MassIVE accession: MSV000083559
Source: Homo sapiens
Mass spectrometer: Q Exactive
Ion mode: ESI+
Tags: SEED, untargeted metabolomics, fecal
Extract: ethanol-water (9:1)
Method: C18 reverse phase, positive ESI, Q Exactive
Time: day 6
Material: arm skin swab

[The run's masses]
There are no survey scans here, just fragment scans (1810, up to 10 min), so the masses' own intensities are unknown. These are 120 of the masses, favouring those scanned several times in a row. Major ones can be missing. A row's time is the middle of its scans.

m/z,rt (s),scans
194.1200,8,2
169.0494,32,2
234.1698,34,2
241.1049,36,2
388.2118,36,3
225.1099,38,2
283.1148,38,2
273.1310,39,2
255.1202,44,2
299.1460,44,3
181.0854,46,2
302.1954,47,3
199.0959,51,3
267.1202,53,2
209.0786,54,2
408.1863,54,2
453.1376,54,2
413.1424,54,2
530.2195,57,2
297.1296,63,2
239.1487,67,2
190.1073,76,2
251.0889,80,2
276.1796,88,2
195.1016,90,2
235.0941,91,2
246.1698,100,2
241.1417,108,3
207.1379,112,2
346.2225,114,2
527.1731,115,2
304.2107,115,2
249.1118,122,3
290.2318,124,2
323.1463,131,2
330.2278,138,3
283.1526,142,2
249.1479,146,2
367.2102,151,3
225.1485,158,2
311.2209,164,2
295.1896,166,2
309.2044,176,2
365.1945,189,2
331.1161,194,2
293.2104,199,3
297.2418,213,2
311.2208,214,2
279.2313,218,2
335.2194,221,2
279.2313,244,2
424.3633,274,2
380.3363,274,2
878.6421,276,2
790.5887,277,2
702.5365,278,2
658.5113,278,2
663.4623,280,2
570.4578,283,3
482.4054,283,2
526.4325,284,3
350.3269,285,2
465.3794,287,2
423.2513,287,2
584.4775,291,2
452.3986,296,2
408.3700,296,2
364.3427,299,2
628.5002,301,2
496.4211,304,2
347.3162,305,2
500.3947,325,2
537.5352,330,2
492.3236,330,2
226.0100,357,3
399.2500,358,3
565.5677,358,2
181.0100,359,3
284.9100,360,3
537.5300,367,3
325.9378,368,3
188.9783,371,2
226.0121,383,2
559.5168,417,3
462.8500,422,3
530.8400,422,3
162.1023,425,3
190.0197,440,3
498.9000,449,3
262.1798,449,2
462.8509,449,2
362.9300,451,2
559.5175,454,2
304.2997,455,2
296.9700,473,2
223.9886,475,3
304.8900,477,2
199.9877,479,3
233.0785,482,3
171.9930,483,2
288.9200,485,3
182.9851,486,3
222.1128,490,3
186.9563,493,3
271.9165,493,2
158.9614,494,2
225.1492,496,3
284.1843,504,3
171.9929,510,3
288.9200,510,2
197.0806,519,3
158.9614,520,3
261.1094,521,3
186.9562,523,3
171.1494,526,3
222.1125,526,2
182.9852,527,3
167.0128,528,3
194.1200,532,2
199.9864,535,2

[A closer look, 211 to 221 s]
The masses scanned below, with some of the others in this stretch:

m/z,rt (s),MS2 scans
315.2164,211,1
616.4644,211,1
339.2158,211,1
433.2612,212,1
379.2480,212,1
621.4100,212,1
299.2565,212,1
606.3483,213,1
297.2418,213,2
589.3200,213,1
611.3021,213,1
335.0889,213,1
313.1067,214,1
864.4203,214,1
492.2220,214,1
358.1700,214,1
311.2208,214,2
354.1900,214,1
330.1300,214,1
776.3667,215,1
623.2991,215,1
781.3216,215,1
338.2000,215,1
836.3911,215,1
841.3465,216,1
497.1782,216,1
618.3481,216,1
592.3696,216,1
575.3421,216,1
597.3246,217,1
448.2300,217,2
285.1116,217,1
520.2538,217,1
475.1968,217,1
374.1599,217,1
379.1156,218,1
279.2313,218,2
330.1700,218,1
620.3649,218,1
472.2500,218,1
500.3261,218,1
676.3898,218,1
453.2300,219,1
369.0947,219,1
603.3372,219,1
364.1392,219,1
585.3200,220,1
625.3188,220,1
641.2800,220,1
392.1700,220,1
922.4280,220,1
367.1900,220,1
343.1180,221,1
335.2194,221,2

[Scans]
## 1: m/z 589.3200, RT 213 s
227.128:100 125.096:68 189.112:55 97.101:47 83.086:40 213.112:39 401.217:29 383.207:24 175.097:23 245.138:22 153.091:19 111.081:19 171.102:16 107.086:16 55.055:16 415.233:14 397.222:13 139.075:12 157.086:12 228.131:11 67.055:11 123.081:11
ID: Ion formula probably C29H49O12+.
Peak formulas, by exact mass:
  415.233: C21H35O8+
  401.217: C20H33O8+
  397.222: C21H33O7+
  383.207: C20H31O7+
  245.138: C12H21O5+
  227.128: C12H19O4+
  213.112: C11H17O4+
  189.112: C9H17O4+
  175.097: C8H15O4+
  171.102: C9H15O3+
  157.086: C8H13O3+
  153.091: C9H13O2+
  139.075: C8H11O2+
  125.096: C8H13O+
  123.081: C8H11O+
  111.081: C7H11O+
  107.086: C8H11+
  97.101: C7H13+
  83.086: C6H11+
  67.055: C5H7+
  55.055: C4H7+

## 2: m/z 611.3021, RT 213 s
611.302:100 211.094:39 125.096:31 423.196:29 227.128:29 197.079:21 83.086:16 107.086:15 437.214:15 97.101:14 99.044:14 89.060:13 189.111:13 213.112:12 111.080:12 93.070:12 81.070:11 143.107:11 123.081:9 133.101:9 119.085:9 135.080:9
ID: Ion formula probably C29H48NaO12+.
Peak formulas, by exact mass:
  611.302: precursor
  423.196: C20H32NaO8+
  227.128: C12H19O4+
  213.112: C11H17O4+
  211.094: C9H16NaO4+
  197.079: C8H14NaO4+
  189.111: C9H17O4+
  143.107: C8H15O2+
  135.080: C9H11O+
  133.101: C10H13+
  125.096: C8H13O+
  123.081: C8H11O+
  119.085: C9H11+
  111.080: C7H11O+
  107.086: C8H11+
  99.044: C5H7O2+
  97.101: C7H13+
  93.070: C7H9+
  89.060: C4H9O2+
  83.086: C6H11+
  81.070: C6H9+

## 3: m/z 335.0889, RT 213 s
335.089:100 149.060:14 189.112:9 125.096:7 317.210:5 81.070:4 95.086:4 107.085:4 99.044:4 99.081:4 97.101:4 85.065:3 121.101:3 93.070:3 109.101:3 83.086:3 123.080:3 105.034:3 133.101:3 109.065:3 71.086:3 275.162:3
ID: Ion C18H16NaO5+, likely [M+Na]+ of C18H16O5; structure open. Another ion of the same compound would help confirm this.
Peak formulas, by exact mass:
  335.089: precursor
  149.060: C9H9O2+
  133.101: C10H13+
  123.080: C8H11O+
  109.065: C7H9O+
  107.085: C8H11+
  105.034: C7H5O+
  99.081: C6H11O+
  99.044: C5H7O2+
  95.086: C7H11+
  93.070: C7H9+
  85.065: C5H9O+
  83.086: C6H11+
  81.070: C6H9+

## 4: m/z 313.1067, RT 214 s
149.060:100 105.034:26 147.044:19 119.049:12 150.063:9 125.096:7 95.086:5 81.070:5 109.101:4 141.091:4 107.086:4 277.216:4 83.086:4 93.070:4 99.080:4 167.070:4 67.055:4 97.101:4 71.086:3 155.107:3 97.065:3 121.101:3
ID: Elutes with scan 3, and together they fit one molecule, C18H16O5, as [M+Na]+ there and [M+H]+ here. That would make the ion C18H17O5+.
Peak formulas, by exact mass:
  149.060: C9H9O2+
  147.044: C9H7O2+
  119.049: C8H7O+
  105.034: C7H5O+
  95.086: C7H11+
  81.070: C6H9+

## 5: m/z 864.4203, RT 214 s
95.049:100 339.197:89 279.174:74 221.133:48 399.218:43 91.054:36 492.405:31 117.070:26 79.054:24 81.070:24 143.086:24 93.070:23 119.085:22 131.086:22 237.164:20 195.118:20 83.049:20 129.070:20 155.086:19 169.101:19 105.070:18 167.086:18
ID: Low-mass fragments fit 169.101 C13H13+, 155.086 C12H11+, 143.086 C11H11+, 131.086 C10H11+, 129.070 C10H9+, 119.085 C9H11+, 117.070 C9H9+, 105.070 C8H9+, 93.070 C7H9+, 91.054 C7H7+, 81.070 C6H9+, 79.054 C6H7+.

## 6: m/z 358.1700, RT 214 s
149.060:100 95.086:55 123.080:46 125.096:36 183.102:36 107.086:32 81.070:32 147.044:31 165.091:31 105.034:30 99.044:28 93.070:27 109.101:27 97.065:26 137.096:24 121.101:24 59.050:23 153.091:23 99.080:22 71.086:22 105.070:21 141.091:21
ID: Ranked ion formulas (unconfirmed): C13H28NO10+, score 0.51. The first would be C13H24O10 as [M+NH4]+. Assuming C13H28NO10+: fragment formulas: 183.102 C10H15O3+, 165.091 C10H13O2+, 153.091 C9H13O2+, 149.060 C9H9O2+, 147.044 C9H7O2+, 141.091 C8H13O2+, 137.096 C9H13O+, 125.096 C8H13O+, 123.080 C8H11O+, 121.101 C9H13+, 109.101 C8H13+, 107.086 C8H11+, 105.070 C8H9+, 105.034 C7H5O+, 99.080 C6H11O+, 99.044 C5H7O2+, 97.065 C6H9O+, 95.086 C7H11+, 93.070 C7H9+, 81.070 C6H9+, 71.086 C5H11+, 59.050 C3H7O+.

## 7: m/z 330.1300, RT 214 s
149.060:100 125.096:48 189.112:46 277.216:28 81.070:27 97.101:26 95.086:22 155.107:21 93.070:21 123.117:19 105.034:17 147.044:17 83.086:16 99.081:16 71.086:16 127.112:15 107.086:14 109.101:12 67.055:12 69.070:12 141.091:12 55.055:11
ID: Ranked ion formulas (unconfirmed): C13H20N3O7+, score 0.35. Neutral losses: C2H8NO4P to 189.112. Low-mass fragments fit 123.117 C9H15+, 109.101 C8H13+, 107.086 C8H11+, 97.101 C7H13+, 95.086 C7H11+, 93.070 C7H9+, 83.086 C6H11+, 81.070 C6H9+, 71.086 C5H11+, 69.070 C5H9+, 67.055 C5H7+, 55.055 C4H7+.

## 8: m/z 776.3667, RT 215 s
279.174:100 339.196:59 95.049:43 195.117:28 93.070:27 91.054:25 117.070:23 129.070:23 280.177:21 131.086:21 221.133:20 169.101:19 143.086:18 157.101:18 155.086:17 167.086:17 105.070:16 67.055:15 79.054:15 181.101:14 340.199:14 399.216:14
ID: Ion C36H58NO17+, likely [M+NH4]+ of C36H54O17; structure open.
Peak formulas, by exact mass:
  399.216: C24H31O5+
  339.196: C22H27O3+
  279.174: C20H23O+
  221.133: C17H17+
  195.117: C15H15+
  181.101: C14H13+
  169.101: C13H13+
  167.086: C13H11+
  157.101: C12H13+
  155.086: C12H11+
  143.086: C11H11+
  131.086: C10H11+
  129.070: C10H9+
  117.070: C9H9+
  105.070: C8H9+
  95.049: C6H7O+
  93.070: C7H9+
  91.054: C7H7+
  79.054: C6H7+
  67.055: C5H7+

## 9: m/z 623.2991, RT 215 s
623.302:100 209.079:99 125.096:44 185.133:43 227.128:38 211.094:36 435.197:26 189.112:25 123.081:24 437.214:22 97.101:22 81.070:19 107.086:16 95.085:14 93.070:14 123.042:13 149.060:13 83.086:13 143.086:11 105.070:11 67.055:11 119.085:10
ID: Ion formula probably C30H48NaO12+.
Peak formulas, by exact mass:
  623.302: precursor
  435.197: C21H32NaO8+
  227.128: C12H19O4+
  211.094: C9H16NaO4+
  209.079: C9H14NaO4+
  189.112: C9H17O4+
  185.133: C14H17+
  149.060: C9H9O2+
  143.086: C11H11+
  125.096: C8H13O+
  123.081: C8H11O+
  123.042: C5H8NaO2+
  119.085: C9H11+
  107.086: C8H11+
  105.070: C8H9+
  97.101: C7H13+
  95.085: C7H11+
  93.070: C7H9+
  83.086: C6H11+
  81.070: C6H9+
  67.055: C5H7+

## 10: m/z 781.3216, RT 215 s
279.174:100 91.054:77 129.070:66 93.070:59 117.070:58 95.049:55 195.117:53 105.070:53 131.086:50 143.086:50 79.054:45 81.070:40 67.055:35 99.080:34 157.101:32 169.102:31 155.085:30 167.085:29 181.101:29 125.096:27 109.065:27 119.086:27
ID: Elutes with scan 8, and the two masses fit one molecule, C36H54O17, as [M+NH4]+ there and [M+Na]+ here. The ion is then C36H54NaO17+.
Peak formulas, by exact mass:
  279.174: C20H23O+
  195.117: C15H15+
  181.101: C14H13+
  169.102: C13H13+
  167.085: C13H11+
  157.101: C12H13+
  155.085: C12H11+
  143.086: C11H11+
  131.086: C10H11+
  129.070: C10H9+
  125.096: C8H13O+
  119.086: C9H11+
  117.070: C9H9+
  109.065: C7H9O+
  105.070: C8H9+
  99.080: C6H11O+
  95.049: C6H7O+
  93.070: C7H9+
  91.054: C7H7+
  81.070: C6H9+
  79.054: C6H7+
  67.055: C5H7+

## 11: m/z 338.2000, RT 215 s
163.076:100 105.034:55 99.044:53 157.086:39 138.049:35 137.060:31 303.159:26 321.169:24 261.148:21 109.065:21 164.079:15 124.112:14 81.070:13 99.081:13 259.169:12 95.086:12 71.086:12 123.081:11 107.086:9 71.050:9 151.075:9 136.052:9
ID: Ranked ion formulas (unconfirmed): C15H32NO5S+, score 0.11. Low-mass fragments fit 124.112 C8H14N+, 107.086 C8H11+, 95.086 C7H11+, 81.070 C6H9+, 71.086 C5H11+, 71.050 C4H7O+.

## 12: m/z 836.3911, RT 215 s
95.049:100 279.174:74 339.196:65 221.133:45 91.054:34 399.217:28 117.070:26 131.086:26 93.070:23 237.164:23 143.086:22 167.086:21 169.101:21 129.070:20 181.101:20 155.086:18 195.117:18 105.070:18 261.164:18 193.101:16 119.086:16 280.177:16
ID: Low-mass fragments fit 169.101 C13H13+, 155.086 C12H11+, 143.086 C11H11+, 131.086 C10H11+, 129.070 C10H9+, 119.086 C9H11+, 117.070 C9H9+, 105.070 C8H9+, 93.070 C7H9+, 91.054 C7H7+.

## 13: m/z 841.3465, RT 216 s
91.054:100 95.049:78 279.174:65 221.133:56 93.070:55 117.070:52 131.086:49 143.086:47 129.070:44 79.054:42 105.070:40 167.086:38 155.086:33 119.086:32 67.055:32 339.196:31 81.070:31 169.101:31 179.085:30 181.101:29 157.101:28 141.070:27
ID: Low-mass fragments fit 169.101 C13H13+, 157.101 C12H13+, 155.086 C12H11+, 143.086 C11H11+, 141.070 C11H9+, 131.086 C10H11+, 129.070 C10H9+, 119.086 C9H11+, 117.070 C9H9+, 105.070 C8H9+, 93.070 C7H9+, 91.054 C7H7+, 81.070 C6H9+, 79.054 C6H7+, 67.055 C5H7+.

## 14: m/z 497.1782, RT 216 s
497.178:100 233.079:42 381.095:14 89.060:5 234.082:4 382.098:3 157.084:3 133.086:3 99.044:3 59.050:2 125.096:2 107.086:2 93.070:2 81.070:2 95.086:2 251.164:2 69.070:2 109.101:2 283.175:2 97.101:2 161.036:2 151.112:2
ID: Ion C25H30NaO9+, likely [M+Na]+ of C25H30O9; structure open. A better scan would help confirm this.
Peak formulas, by exact mass:
  497.178: precursor
  381.095: C19H18NaO7+
  251.164: C15H23O3+
  233.079: C11H14NaO4+
  157.084: C6H14NaO3+
  133.086: C6H13O3+
  125.096: C8H13O+
  109.101: C8H13+
  107.086: C8H11+
  99.044: C5H7O2+
  95.086: C7H11+
  93.070: C7H9+
  89.060: C4H9O2+
  81.070: C6H9+
  69.070: C5H9+
  59.050: C3H7O+

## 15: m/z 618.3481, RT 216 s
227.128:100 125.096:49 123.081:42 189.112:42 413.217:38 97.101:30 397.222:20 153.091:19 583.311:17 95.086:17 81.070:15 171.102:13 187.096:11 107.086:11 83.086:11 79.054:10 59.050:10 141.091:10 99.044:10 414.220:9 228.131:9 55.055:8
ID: Ion formula probably C30H52NO12+. Another ion of the same compound would help confirm this.
Peak formulas, by exact mass:
  583.311: C30H47O11+ (loss of H2O + NH3)
  413.217: C21H33O8+
  397.222: C21H33O7+
  227.128: C12H19O4+
  189.112: C9H17O4+
  187.096: C9H15O4+
  171.102: C9H15O3+
  153.091: C9H13O2+
  141.091: C8H13O2+
  125.096: C8H13O+
  123.081: C8H11O+
  107.086: C8H11+
  99.044: C5H7O2+
  97.101: C7H13+
  95.086: C7H11+
  83.086: C6H11+
  81.070: C6H9+
  79.054: C6H7+
  59.050: C3H7O+
  55.055: C4H7+

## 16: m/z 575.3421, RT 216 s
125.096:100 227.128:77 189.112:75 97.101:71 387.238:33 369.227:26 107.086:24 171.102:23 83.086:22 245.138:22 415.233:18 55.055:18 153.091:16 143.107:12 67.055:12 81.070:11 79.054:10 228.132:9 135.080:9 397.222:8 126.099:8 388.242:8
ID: Ion formula probably C29H51O11+.
Peak formulas, by exact mass:
  415.233: C21H35O8+
  397.222: C21H33O7+
  387.238: C20H35O7+
  369.227: C20H33O6+
  245.138: C12H21O5+
  227.128: C12H19O4+
  189.112: C9H17O4+
  171.102: C9H15O3+
  153.091: C9H13O2+
  143.107: C8H15O2+
  135.080: C9H11O+
  125.096: C8H13O+
  107.086: C8H11+
  97.101: C7H13+
  83.086: C6H11+
  81.070: C6H9+
  79.054: C6H7+
  67.055: C5H7+
  55.055: C4H7+

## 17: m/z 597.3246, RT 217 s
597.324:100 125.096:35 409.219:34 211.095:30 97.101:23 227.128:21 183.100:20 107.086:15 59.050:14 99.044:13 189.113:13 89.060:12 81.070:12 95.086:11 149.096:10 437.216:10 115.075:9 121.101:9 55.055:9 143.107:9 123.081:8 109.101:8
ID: Ion formula probably C29H50NaO11+.
Peak formulas, by exact mass:
  597.324: precursor
  437.216: C21H34NaO8+
  409.219: C20H34NaO7+
  227.128: C12H19O4+
  211.095: C9H16NaO4+
  189.113: C9H17O4+
  183.100: C10H15O3+
  149.096: C10H13O+
  143.107: C8H15O2+
  125.096: C8H13O+
  123.081: C8H11O+
  121.101: C9H13+
  115.075: C6H11O2+
  109.101: C8H13+
  107.086: C8H11+
  99.044: C5H7O2+
  97.101: C7H13+
  95.086: C7H11+
  89.060: C4H9O2+
  81.070: C6H9+
  59.050: C3H7O+
  55.055: C4H7+

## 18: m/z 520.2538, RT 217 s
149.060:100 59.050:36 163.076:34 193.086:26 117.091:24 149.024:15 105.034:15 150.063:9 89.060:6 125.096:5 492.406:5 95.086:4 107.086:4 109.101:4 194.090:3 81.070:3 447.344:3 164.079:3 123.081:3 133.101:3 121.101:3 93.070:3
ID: Ion formula probably C27H38NO9+.
Peak formulas, by exact mass:
  193.086: C11H13O3+
  163.076: C10H11O2+
  149.060: C9H9O2+
  149.024: C8H5O3+
  125.096: C8H13O+
  117.091: C6H13O2+
  105.034: C7H5O+
  89.060: C4H9O2+
  59.050: C3H7O+

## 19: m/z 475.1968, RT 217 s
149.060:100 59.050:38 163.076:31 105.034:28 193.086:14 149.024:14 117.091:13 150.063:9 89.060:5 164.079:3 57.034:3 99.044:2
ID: Elutes with scan 14, and the two masses fit one molecule, C25H30O9, as [M+Na]+ there and [M+H]+ here. Tentatively O=C(OCCOCCOCCOCCOCCOC(=O)c1ccccc1)C(=O)c1ccccc1 or a related isomer (C25H30O9, [M+H]+).
Peak formulas, by exact mass:
  193.086: C11H13O3+
  163.076: C10H11O2+
  149.060: C9H9O2+
  149.024: C8H5O3+
  117.091: C6H13O2+
  105.034: C7H5O+
  89.060: C4H9O2+
  59.050: C3H7O+
Possible structures for C25H30O9 [M+H]+ (probability):
  O=C(OCCOCCOCCOCCOCCOC(=O)c1ccccc1)C(=O)c1ccccc1: 0.16
  something else: 0.84

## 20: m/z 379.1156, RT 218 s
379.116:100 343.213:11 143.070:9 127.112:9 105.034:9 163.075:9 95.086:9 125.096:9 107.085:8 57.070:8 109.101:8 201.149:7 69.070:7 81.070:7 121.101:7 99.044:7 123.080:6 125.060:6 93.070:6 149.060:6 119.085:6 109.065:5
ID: Ion formula probably C20H20NaO6+. A better scan would help confirm this.
Peak formulas, by exact mass:
  379.116: precursor
  163.075: C10H11O2+
  149.060: C9H9O2+
  143.070: C7H11O3+
  127.112: C8H15O+
  125.096: C8H13O+
  125.060: C7H9O2+
  123.080: C8H11O+
  121.101: C9H13+
  119.085: C9H11+
  109.101: C8H13+
  109.065: C7H9O+
  107.085: C8H11+
  105.034: C7H5O+
  99.044: C5H7O2+
  95.086: C7H11+
  93.070: C7H9+
  81.070: C6H9+
  69.070: C5H9+
  57.070: C4H9+
Possible structures for C20H20O6 [M+Na]+ (probability):
  Pluviatilol, COc1cc(C2OCC3C(c4ccc5c(c4)OCO5)OCC23)ccc1O: 0.11
  something else: 0.89

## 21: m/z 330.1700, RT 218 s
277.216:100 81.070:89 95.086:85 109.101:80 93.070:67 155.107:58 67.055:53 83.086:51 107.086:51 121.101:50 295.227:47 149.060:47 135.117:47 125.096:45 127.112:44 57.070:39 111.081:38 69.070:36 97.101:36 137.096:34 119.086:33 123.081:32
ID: Low-mass fragments fit 135.117 C10H15+, 121.101 C9H13+, 119.086 C9H11+, 109.101 C8H13+, 107.086 C8H11+, 97.101 C7H13+, 95.086 C7H11+, 93.070 C7H9+, 83.086 C6H11+, 81.070 C6H9+, 69.070 C5H9+, 67.055 C5H7+, 57.070 C4H9+.

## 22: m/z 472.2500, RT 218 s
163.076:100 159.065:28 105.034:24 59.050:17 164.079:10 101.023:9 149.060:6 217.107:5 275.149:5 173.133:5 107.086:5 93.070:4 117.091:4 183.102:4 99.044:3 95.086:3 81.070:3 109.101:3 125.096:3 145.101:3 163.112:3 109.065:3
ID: Low-mass fragments fit 101.023 C4H5O3+, 59.050 C3H7O+.

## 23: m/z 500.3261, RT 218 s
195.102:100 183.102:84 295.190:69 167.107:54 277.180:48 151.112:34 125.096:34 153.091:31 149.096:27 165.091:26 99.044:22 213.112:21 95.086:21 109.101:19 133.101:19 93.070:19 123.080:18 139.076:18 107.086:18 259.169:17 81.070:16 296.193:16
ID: Low-mass fragments fit 133.101 C10H13+, 109.101 C8H13+, 107.086 C8H11+, 95.086 C7H11+, 93.070 C7H9+, 81.070 C6H9+.

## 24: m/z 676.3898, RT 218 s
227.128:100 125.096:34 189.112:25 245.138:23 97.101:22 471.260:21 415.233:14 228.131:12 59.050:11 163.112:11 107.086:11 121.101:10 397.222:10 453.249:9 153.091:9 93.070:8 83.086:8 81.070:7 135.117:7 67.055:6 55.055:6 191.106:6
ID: Ranked ion formulas (unconfirmed): C33H58NO13+, score 0.20. Low-mass fragments fit 135.117 C10H15+, 121.101 C9H13+, 107.086 C8H11+, 97.101 C7H13+, 93.070 C7H9+, 83.086 C6H11+, 81.070 C6H9+, 67.055 C5H7+, 59.050 C3H7O+, 55.055 C4H7+.

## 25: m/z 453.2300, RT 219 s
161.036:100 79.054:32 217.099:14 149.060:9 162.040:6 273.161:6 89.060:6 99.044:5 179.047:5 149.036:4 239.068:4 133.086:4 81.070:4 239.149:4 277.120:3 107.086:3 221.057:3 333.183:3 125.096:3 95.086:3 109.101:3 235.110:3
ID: Low-mass fragments fit 89.060 C4H9O2+, 79.054 C6H7+.

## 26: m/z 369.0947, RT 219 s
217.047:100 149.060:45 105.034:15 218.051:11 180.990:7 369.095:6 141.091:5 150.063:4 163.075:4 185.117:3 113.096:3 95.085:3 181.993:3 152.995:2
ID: Ion C18H18NaO7+, likely [M+Na]+ of C18H18O7; structure open. Another ion of the same compound would help confirm this.
Peak formulas, by exact mass:
  369.095: precursor
  217.047: C10H10NaO4+
  163.075: C10H11O2+
  149.060: C9H9O2+
  141.091: C8H13O2+
  105.034: C7H5O+

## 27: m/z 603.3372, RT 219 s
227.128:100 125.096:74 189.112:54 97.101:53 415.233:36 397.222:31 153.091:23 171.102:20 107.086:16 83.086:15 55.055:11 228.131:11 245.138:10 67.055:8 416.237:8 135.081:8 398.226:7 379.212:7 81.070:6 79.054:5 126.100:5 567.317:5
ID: Ion formula probably C30H51O12+.
Peak formulas, by exact mass:
  567.317: C30H47O10+ (loss of 2 H2O)
  415.233: C21H35O8+
  397.222: C21H33O7+
  379.212: C21H31O6+
  245.138: C12H21O5+
  227.128: C12H19O4+
  189.112: C9H17O4+
  171.102: C9H15O3+
  153.091: C9H13O2+
  135.081: C9H11O+
  125.096: C8H13O+
  107.086: C8H11+
  97.101: C7H13+
  83.086: C6H11+
  81.070: C6H9+
  79.054: C6H7+
  67.055: C5H7+
  55.055: C4H7+

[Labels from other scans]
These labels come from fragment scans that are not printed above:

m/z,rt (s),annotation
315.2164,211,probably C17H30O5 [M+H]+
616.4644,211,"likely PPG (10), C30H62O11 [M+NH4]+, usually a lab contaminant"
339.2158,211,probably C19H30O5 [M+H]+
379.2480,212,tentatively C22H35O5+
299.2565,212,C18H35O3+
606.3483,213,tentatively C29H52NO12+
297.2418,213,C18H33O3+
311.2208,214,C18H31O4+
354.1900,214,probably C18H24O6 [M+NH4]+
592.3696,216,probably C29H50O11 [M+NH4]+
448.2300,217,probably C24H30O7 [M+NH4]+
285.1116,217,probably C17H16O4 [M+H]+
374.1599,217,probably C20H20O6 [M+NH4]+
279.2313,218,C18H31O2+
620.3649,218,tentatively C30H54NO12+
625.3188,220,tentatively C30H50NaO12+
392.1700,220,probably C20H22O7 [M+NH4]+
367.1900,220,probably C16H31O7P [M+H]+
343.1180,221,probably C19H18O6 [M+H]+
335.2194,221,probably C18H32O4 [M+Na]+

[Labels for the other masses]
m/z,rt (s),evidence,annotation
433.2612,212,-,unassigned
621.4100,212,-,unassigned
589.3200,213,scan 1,tentatively C29H49O12+
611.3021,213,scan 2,tentatively C29H48NaO12+
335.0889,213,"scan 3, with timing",probably [M+Na]+ of the molecule that gives 313.1067 (C18H16O5)
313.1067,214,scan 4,probably C18H16O5 [M+H]+
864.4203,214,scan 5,unassigned
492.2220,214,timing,"probably [M+NH4]+ of the molecule that gives 475.1968 (C25H30O9), usually a lab contaminant"
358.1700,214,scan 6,unassigned
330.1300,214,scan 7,unassigned
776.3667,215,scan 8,probably C36H54O17 [M+NH4]+
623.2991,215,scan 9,tentatively C30H48NaO12+
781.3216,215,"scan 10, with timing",probably [M+Na]+ of the molecule that gives 776.3667 (C36H54O17)
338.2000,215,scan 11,unassigned
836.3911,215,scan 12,unassigned
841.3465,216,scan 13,unassigned
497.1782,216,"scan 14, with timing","probably [M+Na]+ of the molecule that gives 475.1968 (C25H30O9), usually a lab contaminant"
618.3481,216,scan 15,tentatively C30H52NO12+
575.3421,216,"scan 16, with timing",probably [M+H]+ of the molecule that gives 592.3696 (C29H50O11)
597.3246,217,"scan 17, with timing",probably [M+Na]+ of the molecule that gives 592.3696 (C29H50O11)
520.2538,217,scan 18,tentatively C27H38NO9+
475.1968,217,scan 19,"tentatively O=C(OCCOCCOCCOCCOCCOC(=O)c1ccccc1)C(=O)c1ccccc1 or an isomer, C25H30O9 [M+H]+, usually a lab contaminant"
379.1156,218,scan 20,tentatively C20H20NaO6+
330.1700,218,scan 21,unassigned
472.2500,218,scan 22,unassigned
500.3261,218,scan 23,unassigned
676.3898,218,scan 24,unassigned
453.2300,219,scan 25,unassigned
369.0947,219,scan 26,probably C18H18O7 [M+Na]+
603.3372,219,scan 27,tentatively C30H51O12+
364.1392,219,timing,probably [M+NH4]+ of the molecule that gives 369.0947 (C18H18O7)
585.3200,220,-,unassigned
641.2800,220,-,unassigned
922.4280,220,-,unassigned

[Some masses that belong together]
- At 214 s, 2 masses probably come from one molecule, C18H16O5: 313.1067 [M+H]+ and 335.0889 [M+Na]+.
- At 215 s, 2 masses probably come from one molecule, C36H54O17: 776.3667 [M+NH4]+ and 781.3216 [M+Na]+.
- At 216 s, 3 masses probably come from one molecule, C29H50O11: 592.3696 [M+NH4]+, 575.3421 [M+H]+ and 597.3246 [M+Na]+.
- At 217 s, 3 masses probably come from one molecule, tentatively O=C(OCCOCCOCCOCCOCCOC(=O)c1ccccc1)C(=O)c1ccccc1 or an isomer (C25H30O9), usually a lab contaminant: 475.1968 [M+H]+, 497.1782 [M+Na]+ and 492.2220 [M+NH4]+.
- At 219 s, 2 masses probably come from one molecule, C18H18O7: 369.0947 [M+Na]+ and 364.1392 [M+NH4]+.